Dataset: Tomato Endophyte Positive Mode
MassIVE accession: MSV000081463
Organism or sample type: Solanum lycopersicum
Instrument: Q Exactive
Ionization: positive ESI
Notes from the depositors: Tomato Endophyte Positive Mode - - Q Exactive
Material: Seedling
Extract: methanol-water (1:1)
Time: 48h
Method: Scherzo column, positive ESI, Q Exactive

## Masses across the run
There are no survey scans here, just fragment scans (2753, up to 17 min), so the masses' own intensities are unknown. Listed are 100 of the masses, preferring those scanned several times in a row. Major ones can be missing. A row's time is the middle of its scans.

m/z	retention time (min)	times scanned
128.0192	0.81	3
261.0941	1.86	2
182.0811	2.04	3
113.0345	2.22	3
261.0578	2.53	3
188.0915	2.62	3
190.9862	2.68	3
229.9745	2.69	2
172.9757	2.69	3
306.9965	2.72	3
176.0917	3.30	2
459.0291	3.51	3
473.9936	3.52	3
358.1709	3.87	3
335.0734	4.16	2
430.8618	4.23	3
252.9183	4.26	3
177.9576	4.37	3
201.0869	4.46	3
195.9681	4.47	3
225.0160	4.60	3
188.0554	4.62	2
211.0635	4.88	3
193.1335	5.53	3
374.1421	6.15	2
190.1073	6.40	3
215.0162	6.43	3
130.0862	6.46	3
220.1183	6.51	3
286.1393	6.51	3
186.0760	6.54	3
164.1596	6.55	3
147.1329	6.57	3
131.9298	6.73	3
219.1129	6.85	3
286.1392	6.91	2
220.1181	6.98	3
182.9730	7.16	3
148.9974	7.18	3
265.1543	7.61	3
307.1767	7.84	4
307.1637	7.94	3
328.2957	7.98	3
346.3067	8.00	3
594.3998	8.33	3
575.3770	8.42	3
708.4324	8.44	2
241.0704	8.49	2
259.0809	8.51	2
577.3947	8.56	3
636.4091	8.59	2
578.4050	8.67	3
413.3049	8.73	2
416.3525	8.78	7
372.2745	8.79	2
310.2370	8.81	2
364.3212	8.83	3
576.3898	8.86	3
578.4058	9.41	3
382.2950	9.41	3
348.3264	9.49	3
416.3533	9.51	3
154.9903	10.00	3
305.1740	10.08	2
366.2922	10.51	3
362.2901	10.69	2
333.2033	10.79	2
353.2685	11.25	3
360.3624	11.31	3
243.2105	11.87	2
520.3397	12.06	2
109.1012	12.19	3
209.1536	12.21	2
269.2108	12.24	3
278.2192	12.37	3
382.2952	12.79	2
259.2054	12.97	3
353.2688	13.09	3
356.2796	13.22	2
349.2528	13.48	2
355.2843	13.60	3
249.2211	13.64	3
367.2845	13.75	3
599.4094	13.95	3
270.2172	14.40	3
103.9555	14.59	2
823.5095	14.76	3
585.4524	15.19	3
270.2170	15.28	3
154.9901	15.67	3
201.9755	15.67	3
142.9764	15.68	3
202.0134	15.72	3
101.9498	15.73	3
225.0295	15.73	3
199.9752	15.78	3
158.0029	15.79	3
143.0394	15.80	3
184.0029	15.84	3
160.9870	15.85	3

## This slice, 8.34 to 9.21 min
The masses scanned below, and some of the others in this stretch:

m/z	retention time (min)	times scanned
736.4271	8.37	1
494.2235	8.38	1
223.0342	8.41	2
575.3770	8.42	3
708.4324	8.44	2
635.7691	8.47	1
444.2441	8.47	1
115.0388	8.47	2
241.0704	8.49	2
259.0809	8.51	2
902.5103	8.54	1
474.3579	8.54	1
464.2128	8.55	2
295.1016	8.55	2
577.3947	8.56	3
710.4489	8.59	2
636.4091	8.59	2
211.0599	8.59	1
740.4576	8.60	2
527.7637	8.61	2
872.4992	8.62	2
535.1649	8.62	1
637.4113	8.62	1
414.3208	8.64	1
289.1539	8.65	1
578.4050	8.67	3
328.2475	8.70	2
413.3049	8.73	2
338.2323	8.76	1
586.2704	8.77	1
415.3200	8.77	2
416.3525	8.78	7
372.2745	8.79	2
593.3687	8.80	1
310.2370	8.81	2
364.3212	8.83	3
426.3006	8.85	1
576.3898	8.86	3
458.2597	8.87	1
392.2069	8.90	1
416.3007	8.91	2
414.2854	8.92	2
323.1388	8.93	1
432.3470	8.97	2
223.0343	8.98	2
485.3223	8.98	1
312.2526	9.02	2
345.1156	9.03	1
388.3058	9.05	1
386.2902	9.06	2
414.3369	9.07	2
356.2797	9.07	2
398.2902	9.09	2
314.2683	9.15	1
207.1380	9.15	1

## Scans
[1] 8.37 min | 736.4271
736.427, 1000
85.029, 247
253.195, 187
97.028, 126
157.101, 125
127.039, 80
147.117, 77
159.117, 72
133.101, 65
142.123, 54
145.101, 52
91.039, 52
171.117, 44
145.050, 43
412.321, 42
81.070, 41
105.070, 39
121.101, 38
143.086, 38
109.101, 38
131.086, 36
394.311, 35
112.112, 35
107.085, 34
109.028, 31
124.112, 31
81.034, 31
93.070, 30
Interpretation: The ion is C39H62NO12+.
Assigned peaks: 81.034 = C5H5O+; 81.070 = C6H9+; 85.029 = C4H5O2+; 91.039 = C3H7O3+; 93.070 = C7H9+; 97.028 = C5H5O2+; 105.070 = C8H9+; 107.085 = C8H11+; 109.028 = C6H5O2+; 109.101 = C8H13+; 112.112 = C7H14N+; 121.101 = C9H13+; 124.112 = C8H14N+; 127.039 = C6H7O3+; 131.086 = C10H11+; 133.101 = C10H13+; 142.123 = C8H16NO+; 143.086 = C11H11+; 145.050 = C6H9O4+; 145.101 = C11H13+; 147.117 = C11H15+; 157.101 = C12H13+; 159.117 = C12H15+; 171.117 = C13H15+; 253.195 = C19H25+; 394.311 = C27H40NO+; 412.321 = C27H42NO2+; 736.427 = C39H62NO12+ (precursor)

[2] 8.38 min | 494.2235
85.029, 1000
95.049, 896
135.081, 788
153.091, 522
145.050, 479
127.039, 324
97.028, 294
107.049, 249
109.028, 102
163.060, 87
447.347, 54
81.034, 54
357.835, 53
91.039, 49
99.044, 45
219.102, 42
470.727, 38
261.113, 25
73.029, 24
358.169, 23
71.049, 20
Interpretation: Ion C21H36NO12+, likely [M+NH4]+ of C21H32O12; structure open.
Assigned peaks: 81.034 = C5H5O+; 85.029 = C4H5O2+; 91.039 = C3H7O3+; 95.049 = C6H7O+; 97.028 = C5H5O2+; 99.044 = C5H7O2+; 107.049 = C7H7O+; 109.028 = C6H5O2+; 127.039 = C6H7O3+; 135.081 = C9H11O+; 145.050 = C6H9O4+; 153.091 = C9H13O2+; 163.060 = C6H11O5+; 219.102 = C13H15O3+

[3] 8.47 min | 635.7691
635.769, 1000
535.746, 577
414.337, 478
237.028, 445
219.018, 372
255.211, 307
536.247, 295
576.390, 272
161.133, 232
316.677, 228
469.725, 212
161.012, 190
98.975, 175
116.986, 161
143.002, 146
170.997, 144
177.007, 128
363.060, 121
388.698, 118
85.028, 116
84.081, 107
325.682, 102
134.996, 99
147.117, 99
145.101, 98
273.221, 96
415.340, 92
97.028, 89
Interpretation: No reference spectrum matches. No confident formula. Fragments with one fitting formula: 161.133 C12H17+, 147.117 C11H15+, 145.101 C11H13+, 97.028 C5H5O2+, 85.028 C4H5O2+, 84.081 C5H10N+.

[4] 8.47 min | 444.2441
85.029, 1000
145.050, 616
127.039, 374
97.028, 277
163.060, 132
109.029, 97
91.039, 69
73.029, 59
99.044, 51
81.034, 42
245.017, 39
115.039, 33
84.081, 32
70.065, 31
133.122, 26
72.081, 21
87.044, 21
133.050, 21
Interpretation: Ion C18H38NO11+, likely [M+NH4]+ of C18H34O11; structure open. Class: Fatty Acyls.
Candidates for C18H34O11 [M+NH4]+, with the chance of each: 25% CCCCCCOC1OC(CO)C(OC2OC(CO)C(O)C(O)C2O)C(O)C1O; 4% CCCCCCOC1OC(COC2OC(CO)C(O)C(O)C2O)C(O)C(O)C1O; 71% not listed
Assigned peaks: 73.029 = C3H5O2+; 81.034 = C5H5O+; 85.029 = C4H5O2+; 91.039 = C3H7O3+; 97.028 = C5H5O2+; 99.044 = C5H7O2+; 109.029 = C6H5O2+; 127.039 = C6H7O3+; 145.050 = C6H9O4+; 163.060 = C6H11O5+

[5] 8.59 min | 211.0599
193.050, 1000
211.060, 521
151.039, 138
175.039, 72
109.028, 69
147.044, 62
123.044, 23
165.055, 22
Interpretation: Tentative: 2,4-diacetylphloroglucinol (C10H10O5, [M+H]+), CC(=O)c1c(O)cc(O)c(C(C)=O)c1O, or a close isomer. Compound class: Organic oxygen compounds > Organooxygen compounds.
Assigned peaks: 109.028 = C6H5O2+; 123.044 = C7H7O2+ (loss of C3H4O3); 147.044 = C9H7O2+ (loss of CH2O2 + H2O); 151.039 = C8H7O3+ (loss of C2H4O2); 165.055 = C9H9O3+ (loss of CH2O2); 175.039 = C10H7O3+ (loss of 2 H2O); 193.050 = C10H9O4+ (loss of H2O); 211.060 = C10H11O5+ (precursor)

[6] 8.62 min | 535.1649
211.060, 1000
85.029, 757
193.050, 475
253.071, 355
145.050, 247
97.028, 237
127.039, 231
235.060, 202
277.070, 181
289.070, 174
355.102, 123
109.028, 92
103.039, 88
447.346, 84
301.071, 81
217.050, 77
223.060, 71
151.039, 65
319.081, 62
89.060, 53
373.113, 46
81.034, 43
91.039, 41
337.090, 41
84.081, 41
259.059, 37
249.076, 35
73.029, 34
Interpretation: The ion is C22H31O15+.
Assigned peaks: 81.034 = C5H5O+; 85.029 = C4H5O2+; 89.060 = C4H9O2+; 91.039 = C3H7O3+; 97.028 = C5H5O2+; 103.039 = C4H7O3+; 109.028 = C6H5O2+; 127.039 = C6H7O3+; 145.050 = C6H9O4+; 151.039 = C8H7O3+; 193.050 = C10H9O4+; 211.060 = C10H11O5+; 217.050 = C12H9O4+; 223.060 = C11H11O5+; 235.060 = C12H11O5+; 253.071 = C12H13O6+; 277.070 = C14H13O6+; 289.070 = C15H13O6+; 355.102 = C16H19O9+; 373.113 = C16H21O10+

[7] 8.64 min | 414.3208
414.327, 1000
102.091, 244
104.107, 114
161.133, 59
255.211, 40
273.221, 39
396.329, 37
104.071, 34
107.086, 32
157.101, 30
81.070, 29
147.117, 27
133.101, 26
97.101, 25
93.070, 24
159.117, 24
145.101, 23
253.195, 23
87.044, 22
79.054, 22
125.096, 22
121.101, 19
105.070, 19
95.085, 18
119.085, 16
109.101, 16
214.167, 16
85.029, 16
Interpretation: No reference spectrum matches. Candidate ion formulas, none certain: C23H44NO5+, score 0.47. Fragments with one fitting formula: 161.133 C12H17+, 159.117 C12H15+, 157.101 C12H13+, 147.117 C11H15+, 145.101 C11H13+, 133.101 C10H13+, 125.096 C8H13O+, 121.101 C9H13+, 119.085 C9H11+, 109.101 C8H13+, 107.086 C8H11+, 105.070 C8H9+, 104.107 C5H14NO+, 104.071 C4H10NO2+, 102.091 C5H12NO+, 97.101 C7H13+, 95.085 C7H11+, 93.070 C7H9+, 87.044 C4H7O2+, 85.029 C4H5O2+, 81.070 C6H9+, 79.054 C6H7+.

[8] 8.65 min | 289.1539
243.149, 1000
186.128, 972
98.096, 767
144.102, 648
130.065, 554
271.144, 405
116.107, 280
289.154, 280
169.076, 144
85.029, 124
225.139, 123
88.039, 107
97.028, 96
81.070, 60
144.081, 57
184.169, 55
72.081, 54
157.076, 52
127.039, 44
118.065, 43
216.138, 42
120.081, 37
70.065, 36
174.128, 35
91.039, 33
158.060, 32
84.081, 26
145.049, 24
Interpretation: Ion C16H21N2O3+, likely [M+H]+ of C16H20N2O3; structure open.
Candidates for C16H20N2O3 [M+H]+, with the chance of each: 15% CCC(C)C(NCC(=O)c1c[nH]c2ccccc12)C(=O)O (in silico); 85% not listed
Assigned peaks: 72.081 = C4H10N+; 81.070 = C6H9+; 85.029 = C4H5O2+; 88.039 = C3H6NO2+; 97.028 = C5H5O2+; 98.096 = C6H12N+; 116.107 = C6H14NO+; 118.065 = C8H8N+; 127.039 = C6H7O3+; 130.065 = C9H8N+; 144.081 = C10H10N+; 144.102 = C7H14NO2+; 157.076 = C10H9N2+; 169.076 = C11H9N2+; 186.128 = C13H16N+; 216.138 = C14H18NO+ (loss of C2H3NO2); 225.139 = C15H17N2+ (loss of CH2O2 + H2O); 243.149 = C15H19N2O+ (loss of CH2O2); 271.144 = C16H19N2O2+ (loss of H2O); 289.154 = C16H21N2O3+ (precursor)

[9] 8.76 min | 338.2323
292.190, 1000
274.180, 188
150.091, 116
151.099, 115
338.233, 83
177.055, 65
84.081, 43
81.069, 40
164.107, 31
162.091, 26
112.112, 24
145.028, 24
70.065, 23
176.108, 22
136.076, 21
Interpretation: Ion C19H32NO4+, likely [M+H]+ of C19H31NO4; structure open.
Assigned peaks: 84.081 = C5H10N+; 150.091 = C9H12NO+; 151.099 = C9H13NO+•; 177.055 = C10H9O3+; 274.180 = C17H24NO2+; 292.190 = C17H26NO3+ (loss of C2H6O); 338.233 = C19H32NO4+ (precursor)

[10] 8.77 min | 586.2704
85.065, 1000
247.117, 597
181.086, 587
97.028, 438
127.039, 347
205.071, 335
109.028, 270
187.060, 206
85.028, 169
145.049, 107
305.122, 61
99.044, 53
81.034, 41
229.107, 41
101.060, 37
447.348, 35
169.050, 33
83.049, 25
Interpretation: Ion C24H44NO15+, likely [M+NH4]+ of C24H40O15; structure open.
Assigned peaks: 81.034 = C5H5O+; 85.028 = C4H5O2+; 85.065 = C5H9O+; 97.028 = C5H5O2+; 99.044 = C5H7O2+; 109.028 = C6H5O2+; 127.039 = C6H7O3+; 145.049 = C6H9O4+; 181.086 = C10H13O3+; 187.060 = C8H11O5+; 205.071 = C8H13O6+; 229.107 = C11H17O5+; 247.117 = C11H19O6+; 305.122 = C13H21O8+

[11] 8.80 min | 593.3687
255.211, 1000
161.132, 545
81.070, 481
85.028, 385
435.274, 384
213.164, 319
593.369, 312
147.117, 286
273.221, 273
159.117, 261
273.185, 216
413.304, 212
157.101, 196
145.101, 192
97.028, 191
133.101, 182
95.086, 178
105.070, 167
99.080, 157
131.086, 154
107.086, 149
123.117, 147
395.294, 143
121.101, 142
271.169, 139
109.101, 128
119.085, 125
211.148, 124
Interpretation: The ion is C33H53O9+. Class: Steroids and steroid derivatives.
Assigned peaks: 81.070 = C6H9+; 85.028 = C4H5O2+; 95.086 = C7H11+; 97.028 = C5H5O2+; 99.080 = C6H11O+; 105.070 = C8H9+; 107.086 = C8H11+; 109.101 = C8H13+; 119.085 = C9H11+; 121.101 = C9H13+; 123.117 = C9H15+; 131.086 = C10H11+; 133.101 = C10H13+; 145.101 = C11H13+; 147.117 = C11H15+; 157.101 = C12H13+; 159.117 = C12H15+; 161.132 = C12H17+; 211.148 = C16H19+; 213.164 = C16H21+; 255.211 = C19H27+; 271.169 = C18H23O2+; 273.185 = C18H25O2+; 273.221 = C19H29O+; 395.294 = C27H39O2+; 413.304 = C27H41O3+; 435.274 = C25H39O6+; 593.369 = C33H53O9+ (precursor)

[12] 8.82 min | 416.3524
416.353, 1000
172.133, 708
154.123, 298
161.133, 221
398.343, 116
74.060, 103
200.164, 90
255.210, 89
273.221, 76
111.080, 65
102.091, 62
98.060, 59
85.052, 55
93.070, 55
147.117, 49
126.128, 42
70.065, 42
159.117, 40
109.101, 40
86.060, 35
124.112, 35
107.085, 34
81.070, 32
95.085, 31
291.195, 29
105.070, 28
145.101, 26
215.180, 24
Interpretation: The ion is C27H46NO2+. Class: Steroids and steroid derivatives.
Assigned peaks: 70.065 = C4H8N+; 74.060 = C3H8NO+; 81.070 = C6H9+; 86.060 = C4H8NO+; 93.070 = C7H9+; 95.085 = C7H11+; 98.060 = C5H8NO+; 102.091 = C5H12NO+; 107.085 = C8H11+; 109.101 = C8H13+; 111.080 = C7H11O+; 124.112 = C8H14N+; 126.128 = C8H16N+; 147.117 = C11H15+; 154.123 = C9H16NO+; 159.117 = C12H15+; 161.133 = C12H17+; 172.133 = C9H18NO2+; 200.164 = C11H22NO2+; 255.210 = C19H27+; 273.221 = C19H29O+; 398.343 = C27H44NO+ (loss of H2O); 416.353 = C27H46NO2+ (precursor)

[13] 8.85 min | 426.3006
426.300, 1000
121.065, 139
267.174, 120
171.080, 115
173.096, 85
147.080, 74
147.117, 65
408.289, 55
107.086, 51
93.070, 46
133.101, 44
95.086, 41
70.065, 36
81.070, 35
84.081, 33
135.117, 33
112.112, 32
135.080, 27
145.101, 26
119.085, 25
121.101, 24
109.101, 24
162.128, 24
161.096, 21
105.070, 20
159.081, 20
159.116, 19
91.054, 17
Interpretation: The ion is C27H40NO3+.
Assigned peaks: 70.065 = C4H8N+; 81.070 = C6H9+; 84.081 = C5H10N+; 91.054 = C7H7+; 93.070 = C7H9+; 95.086 = C7H11+; 105.070 = C8H9+; 107.086 = C8H11+; 109.101 = C8H13+; 112.112 = C7H14N+; 119.085 = C9H11+; 121.065 = C8H9O+; 121.101 = C9H13+; 133.101 = C10H13+; 135.080 = C9H11O+; 135.117 = C10H15+; 145.101 = C11H13+; 147.080 = C10H11O+; 147.117 = C11H15+; 159.081 = C11H11O+; 159.116 = C12H15+; 161.096 = C11H13O+; 162.128 = C11H16N+; 171.080 = C12H11O+; 173.096 = C12H13O+; 267.174 = C19H23O+; 408.289 = C27H38NO2+ (loss of H2O); 426.300 = C27H40NO3+ (precursor)

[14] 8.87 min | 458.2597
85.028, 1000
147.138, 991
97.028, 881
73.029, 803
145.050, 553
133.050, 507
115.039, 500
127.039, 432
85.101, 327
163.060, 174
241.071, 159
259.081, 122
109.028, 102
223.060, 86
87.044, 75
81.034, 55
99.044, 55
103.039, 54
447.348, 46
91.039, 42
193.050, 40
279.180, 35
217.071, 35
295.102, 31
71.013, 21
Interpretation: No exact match. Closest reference: 2-octoxy-6-[[(2S,3R,4S,5R)-3,4,5-trihydroxyoxan-2-yl]oxymethyl]oxane-3,4,5-triol, CCCCCCCCOC1OC(COC2OCC(O)C(O)C2O)C(O)C(O)C1O ([M+NH4]+ 442.2647), shifted by +15.9949 (+O). Likely C19H36O11, observed as [M+NH4]+. Reads as an extra oxygen (hydroxylated or oxidized form). The link is tentative.
Assigned peaks: 71.013 = C3H3O2+; 73.029 = C3H5O2+; 81.034 = C5H5O+; 85.028 = C4H5O2+; 87.044 = C4H7O2+; 91.039 = C3H7O3+; 97.028 = C5H5O2+; 99.044 = C5H7O2+; 103.039 = C4H7O3+; 109.028 = C6H5O2+; 115.039 = C5H7O3+; 127.039 = C6H7O3+; 133.050 = C5H9O4+; 145.050 = C6H9O4+; 163.060 = C6H11O5+; 193.050 = C10H9O4+; 223.060 = C11H11O5+; 241.071 = C11H13O6+

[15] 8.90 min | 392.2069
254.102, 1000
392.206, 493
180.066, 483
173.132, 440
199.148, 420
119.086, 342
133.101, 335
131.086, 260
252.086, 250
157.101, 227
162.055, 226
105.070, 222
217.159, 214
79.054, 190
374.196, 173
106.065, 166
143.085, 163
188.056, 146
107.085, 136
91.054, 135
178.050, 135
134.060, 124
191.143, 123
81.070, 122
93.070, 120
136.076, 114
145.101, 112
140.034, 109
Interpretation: Ion C21H30NO6+, likely [M+H]+ of C21H29NO6; structure open.
Assigned peaks: 79.054 = C6H7+; 81.070 = C6H9+; 91.054 = C7H7+; 93.070 = C7H9+; 105.070 = C8H9+; 106.065 = C7H8N+; 107.085 = C8H11+; 119.086 = C9H11+; 131.086 = C10H11+; 133.101 = C10H13+; 134.060 = C8H8NO+; 136.076 = C8H10NO+; 140.034 = C6H6NO3+; 143.085 = C11H11+; 145.101 = C11H13+; 157.101 = C12H13+; 162.055 = C9H8NO2+; 173.132 = C13H17+; 178.050 = C9H8NO3+; 180.066 = C9H10NO3+; 188.056 = C7H10NO5+; 191.143 = C13H19O+; 199.148 = C15H19+; 217.159 = C15H21O+; 252.086 = C12H14NO5+; 254.102 = C12H16NO5+; 374.196 = C21H28NO5+ (loss of H2O); 392.206 = C21H30NO6+ (precursor)

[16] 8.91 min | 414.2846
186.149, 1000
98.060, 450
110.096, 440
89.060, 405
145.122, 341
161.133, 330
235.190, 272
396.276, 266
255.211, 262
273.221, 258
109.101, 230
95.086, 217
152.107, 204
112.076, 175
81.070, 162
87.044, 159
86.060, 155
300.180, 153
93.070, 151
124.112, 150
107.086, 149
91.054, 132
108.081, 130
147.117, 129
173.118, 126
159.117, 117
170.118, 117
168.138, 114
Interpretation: The ion is C22H40NO6+.
Assigned peaks: 81.070 = C6H9+; 86.060 = C4H8NO+; 87.044 = C4H7O2+; 91.054 = C7H7+; 93.070 = C7H9+; 95.086 = C7H11+; 98.060 = C5H8NO+; 107.086 = C8H11+; 108.081 = C7H10N+; 109.101 = C8H13+; 110.096 = C7H12N+; 112.076 = C6H10NO+; 124.112 = C8H14N+; 145.122 = C8H17O2+; 147.117 = C11H15+; 152.107 = C9H14NO+; 159.117 = C12H15+; 161.133 = C12H17+; 168.138 = C10H18NO+; 170.118 = C9H16NO2+; 173.118 = C9H17O3+; 186.149 = C10H20NO2+; 235.190 = C12H27O4+; 255.211 = C19H27+; 273.221 = C19H29O+; 300.180 = C15H26NO5+; 396.276 = C22H38NO5+ (loss of H2O)

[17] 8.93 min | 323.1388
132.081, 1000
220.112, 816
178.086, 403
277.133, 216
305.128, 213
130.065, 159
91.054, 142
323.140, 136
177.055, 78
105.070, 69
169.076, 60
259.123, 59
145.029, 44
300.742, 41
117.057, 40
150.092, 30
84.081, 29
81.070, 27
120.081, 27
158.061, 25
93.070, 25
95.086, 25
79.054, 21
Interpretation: Ion C19H19N2O3+, likely [M+H]+ of C19H18N2O3; structure open.
Candidates for C19H18N2O3 [M+H]+, with the chance of each: 19% O=C(CNC(Cc1ccccc1)C(=O)O)c1c[nH]c2ccccc12 (in silico); 81% not listed
Assigned peaks: 91.054 = C7H7+; 105.070 = C8H9+; 130.065 = C9H8N+; 132.081 = C9H10N+; 145.029 = C9H5O2+; 169.076 = C11H9N2+; 177.055 = C10H9O3+; 178.086 = C10H12NO2+; 220.112 = C16H14N+; 259.123 = C18H15N2+ (loss of CH2O2 + H2O); 277.133 = C18H17N2O+ (loss of CH2O2); 305.128 = C19H17N2O2+ (loss of H2O); 323.140 = C19H19N2O3+ (precursor)

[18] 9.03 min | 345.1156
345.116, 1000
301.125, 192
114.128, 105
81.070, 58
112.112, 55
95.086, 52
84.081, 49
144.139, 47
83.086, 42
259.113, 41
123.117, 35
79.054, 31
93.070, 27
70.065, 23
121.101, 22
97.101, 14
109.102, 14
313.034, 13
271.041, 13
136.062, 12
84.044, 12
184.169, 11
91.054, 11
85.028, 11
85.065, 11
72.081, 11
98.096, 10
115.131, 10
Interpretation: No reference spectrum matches. No confident formula. Losses from the precursor: CO2 to 301.125. Fragments with one fitting formula: 144.139 C8H18NO+, 123.117 C9H15+, 121.101 C9H13+, 114.128 C7H16N+, 112.112 C7H14N+, 109.102 C8H13+, 98.096 C6H12N+, 97.101 C7H13+, 95.086 C7H11+, 93.070 C7H9+, 91.054 C7H7+, 85.065 C5H9O+, 85.028 C4H5O2+, 84.081 C5H10N+, 84.044 C4H6NO+, 83.086 C6H11+, 81.070 C6H9+, 79.054 C6H7+, 72.081 C4H10N+, 70.065 C4H8N+.

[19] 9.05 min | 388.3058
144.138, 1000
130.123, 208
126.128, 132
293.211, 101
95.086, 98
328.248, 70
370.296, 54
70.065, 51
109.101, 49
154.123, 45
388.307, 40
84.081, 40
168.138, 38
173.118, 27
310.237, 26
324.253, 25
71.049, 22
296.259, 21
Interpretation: The ion is C21H42NO5+.
Assigned peaks: 70.065 = C4H8N+; 95.086 = C7H11+; 109.101 = C8H13+; 126.128 = C8H16N+; 130.123 = C7H16NO+; 144.138 = C8H18NO+; 154.123 = C9H16NO+; 293.211 = C18H29O3+; 328.248 = C18H34NO4+ (loss of C3H8O); 370.296 = C21H40NO4+ (loss of H2O); 388.307 = C21H42NO5+ (precursor)

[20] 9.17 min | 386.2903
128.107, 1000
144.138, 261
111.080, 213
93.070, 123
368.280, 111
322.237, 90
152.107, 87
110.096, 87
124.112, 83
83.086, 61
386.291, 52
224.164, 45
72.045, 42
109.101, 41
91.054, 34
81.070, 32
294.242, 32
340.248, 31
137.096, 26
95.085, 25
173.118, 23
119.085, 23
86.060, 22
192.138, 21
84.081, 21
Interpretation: Ion C21H40NO5+, likely [M+H]+ of C21H39NO5; structure open.
Assigned peaks: 72.045 = C3H6NO+; 83.086 = C6H11+; 93.070 = C7H9+; 109.101 = C8H13+; 110.096 = C7H12N+; 111.080 = C7H11O+; 124.112 = C8H14N+; 128.107 = C7H14NO+; 144.138 = C8H18NO+; 152.107 = C9H14NO+; 224.164 = C13H22NO2+; 322.237 = C19H32NO3+; 368.280 = C21H38NO4+ (loss of H2O); 386.291 = C21H40NO5+ (precursor)

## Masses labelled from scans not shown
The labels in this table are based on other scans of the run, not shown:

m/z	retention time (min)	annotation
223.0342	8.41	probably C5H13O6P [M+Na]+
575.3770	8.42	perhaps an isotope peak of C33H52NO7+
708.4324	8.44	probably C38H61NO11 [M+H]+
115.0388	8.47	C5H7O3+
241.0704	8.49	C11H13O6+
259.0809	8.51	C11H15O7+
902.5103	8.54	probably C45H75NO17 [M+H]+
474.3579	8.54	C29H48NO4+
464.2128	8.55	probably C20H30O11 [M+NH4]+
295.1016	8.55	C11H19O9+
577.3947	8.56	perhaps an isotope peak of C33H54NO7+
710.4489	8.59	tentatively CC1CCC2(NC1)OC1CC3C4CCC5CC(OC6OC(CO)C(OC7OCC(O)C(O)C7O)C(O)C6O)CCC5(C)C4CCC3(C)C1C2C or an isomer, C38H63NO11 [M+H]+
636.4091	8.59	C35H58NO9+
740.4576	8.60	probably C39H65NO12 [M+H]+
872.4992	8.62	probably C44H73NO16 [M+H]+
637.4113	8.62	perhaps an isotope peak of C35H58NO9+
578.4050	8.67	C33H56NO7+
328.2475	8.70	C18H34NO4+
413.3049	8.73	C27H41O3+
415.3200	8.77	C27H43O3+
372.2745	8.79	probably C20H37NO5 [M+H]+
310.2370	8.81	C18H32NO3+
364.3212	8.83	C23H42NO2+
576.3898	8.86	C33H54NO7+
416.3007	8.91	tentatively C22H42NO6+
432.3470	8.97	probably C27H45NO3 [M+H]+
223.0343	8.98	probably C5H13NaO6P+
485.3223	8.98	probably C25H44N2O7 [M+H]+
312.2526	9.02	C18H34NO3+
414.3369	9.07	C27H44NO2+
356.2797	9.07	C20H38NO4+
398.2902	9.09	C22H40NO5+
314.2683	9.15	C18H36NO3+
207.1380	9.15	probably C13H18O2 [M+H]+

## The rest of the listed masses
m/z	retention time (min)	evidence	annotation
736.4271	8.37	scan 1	C39H62NO12+
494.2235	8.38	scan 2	probably C21H32O12 [M+NH4]+
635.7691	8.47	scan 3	unknown
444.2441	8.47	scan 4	probably C18H34O11 [M+NH4]+
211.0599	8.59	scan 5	tentatively 2,4-diacetylphloroglucinol or an isomer, C10H10O5 [M+H]+
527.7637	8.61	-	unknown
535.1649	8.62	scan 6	C22H31O15+
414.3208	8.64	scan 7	unknown
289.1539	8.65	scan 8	probably C16H20N2O3 [M+H]+
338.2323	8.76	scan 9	probably C19H31NO4 [M+H]+
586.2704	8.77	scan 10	probably C24H40O15 [M+NH4]+
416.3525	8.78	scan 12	C27H46NO2+
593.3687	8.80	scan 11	C33H53O9+
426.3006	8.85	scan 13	C27H40NO3+
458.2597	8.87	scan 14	probably C19H36O11 [M+NH4]+
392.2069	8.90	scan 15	probably C21H29NO6 [M+H]+
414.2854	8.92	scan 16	C22H40NO6+
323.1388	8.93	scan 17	probably C19H18N2O3 [M+H]+
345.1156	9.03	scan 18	unknown
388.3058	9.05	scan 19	C21H42NO5+
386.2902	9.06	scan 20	probably C21H39NO5 [M+H]+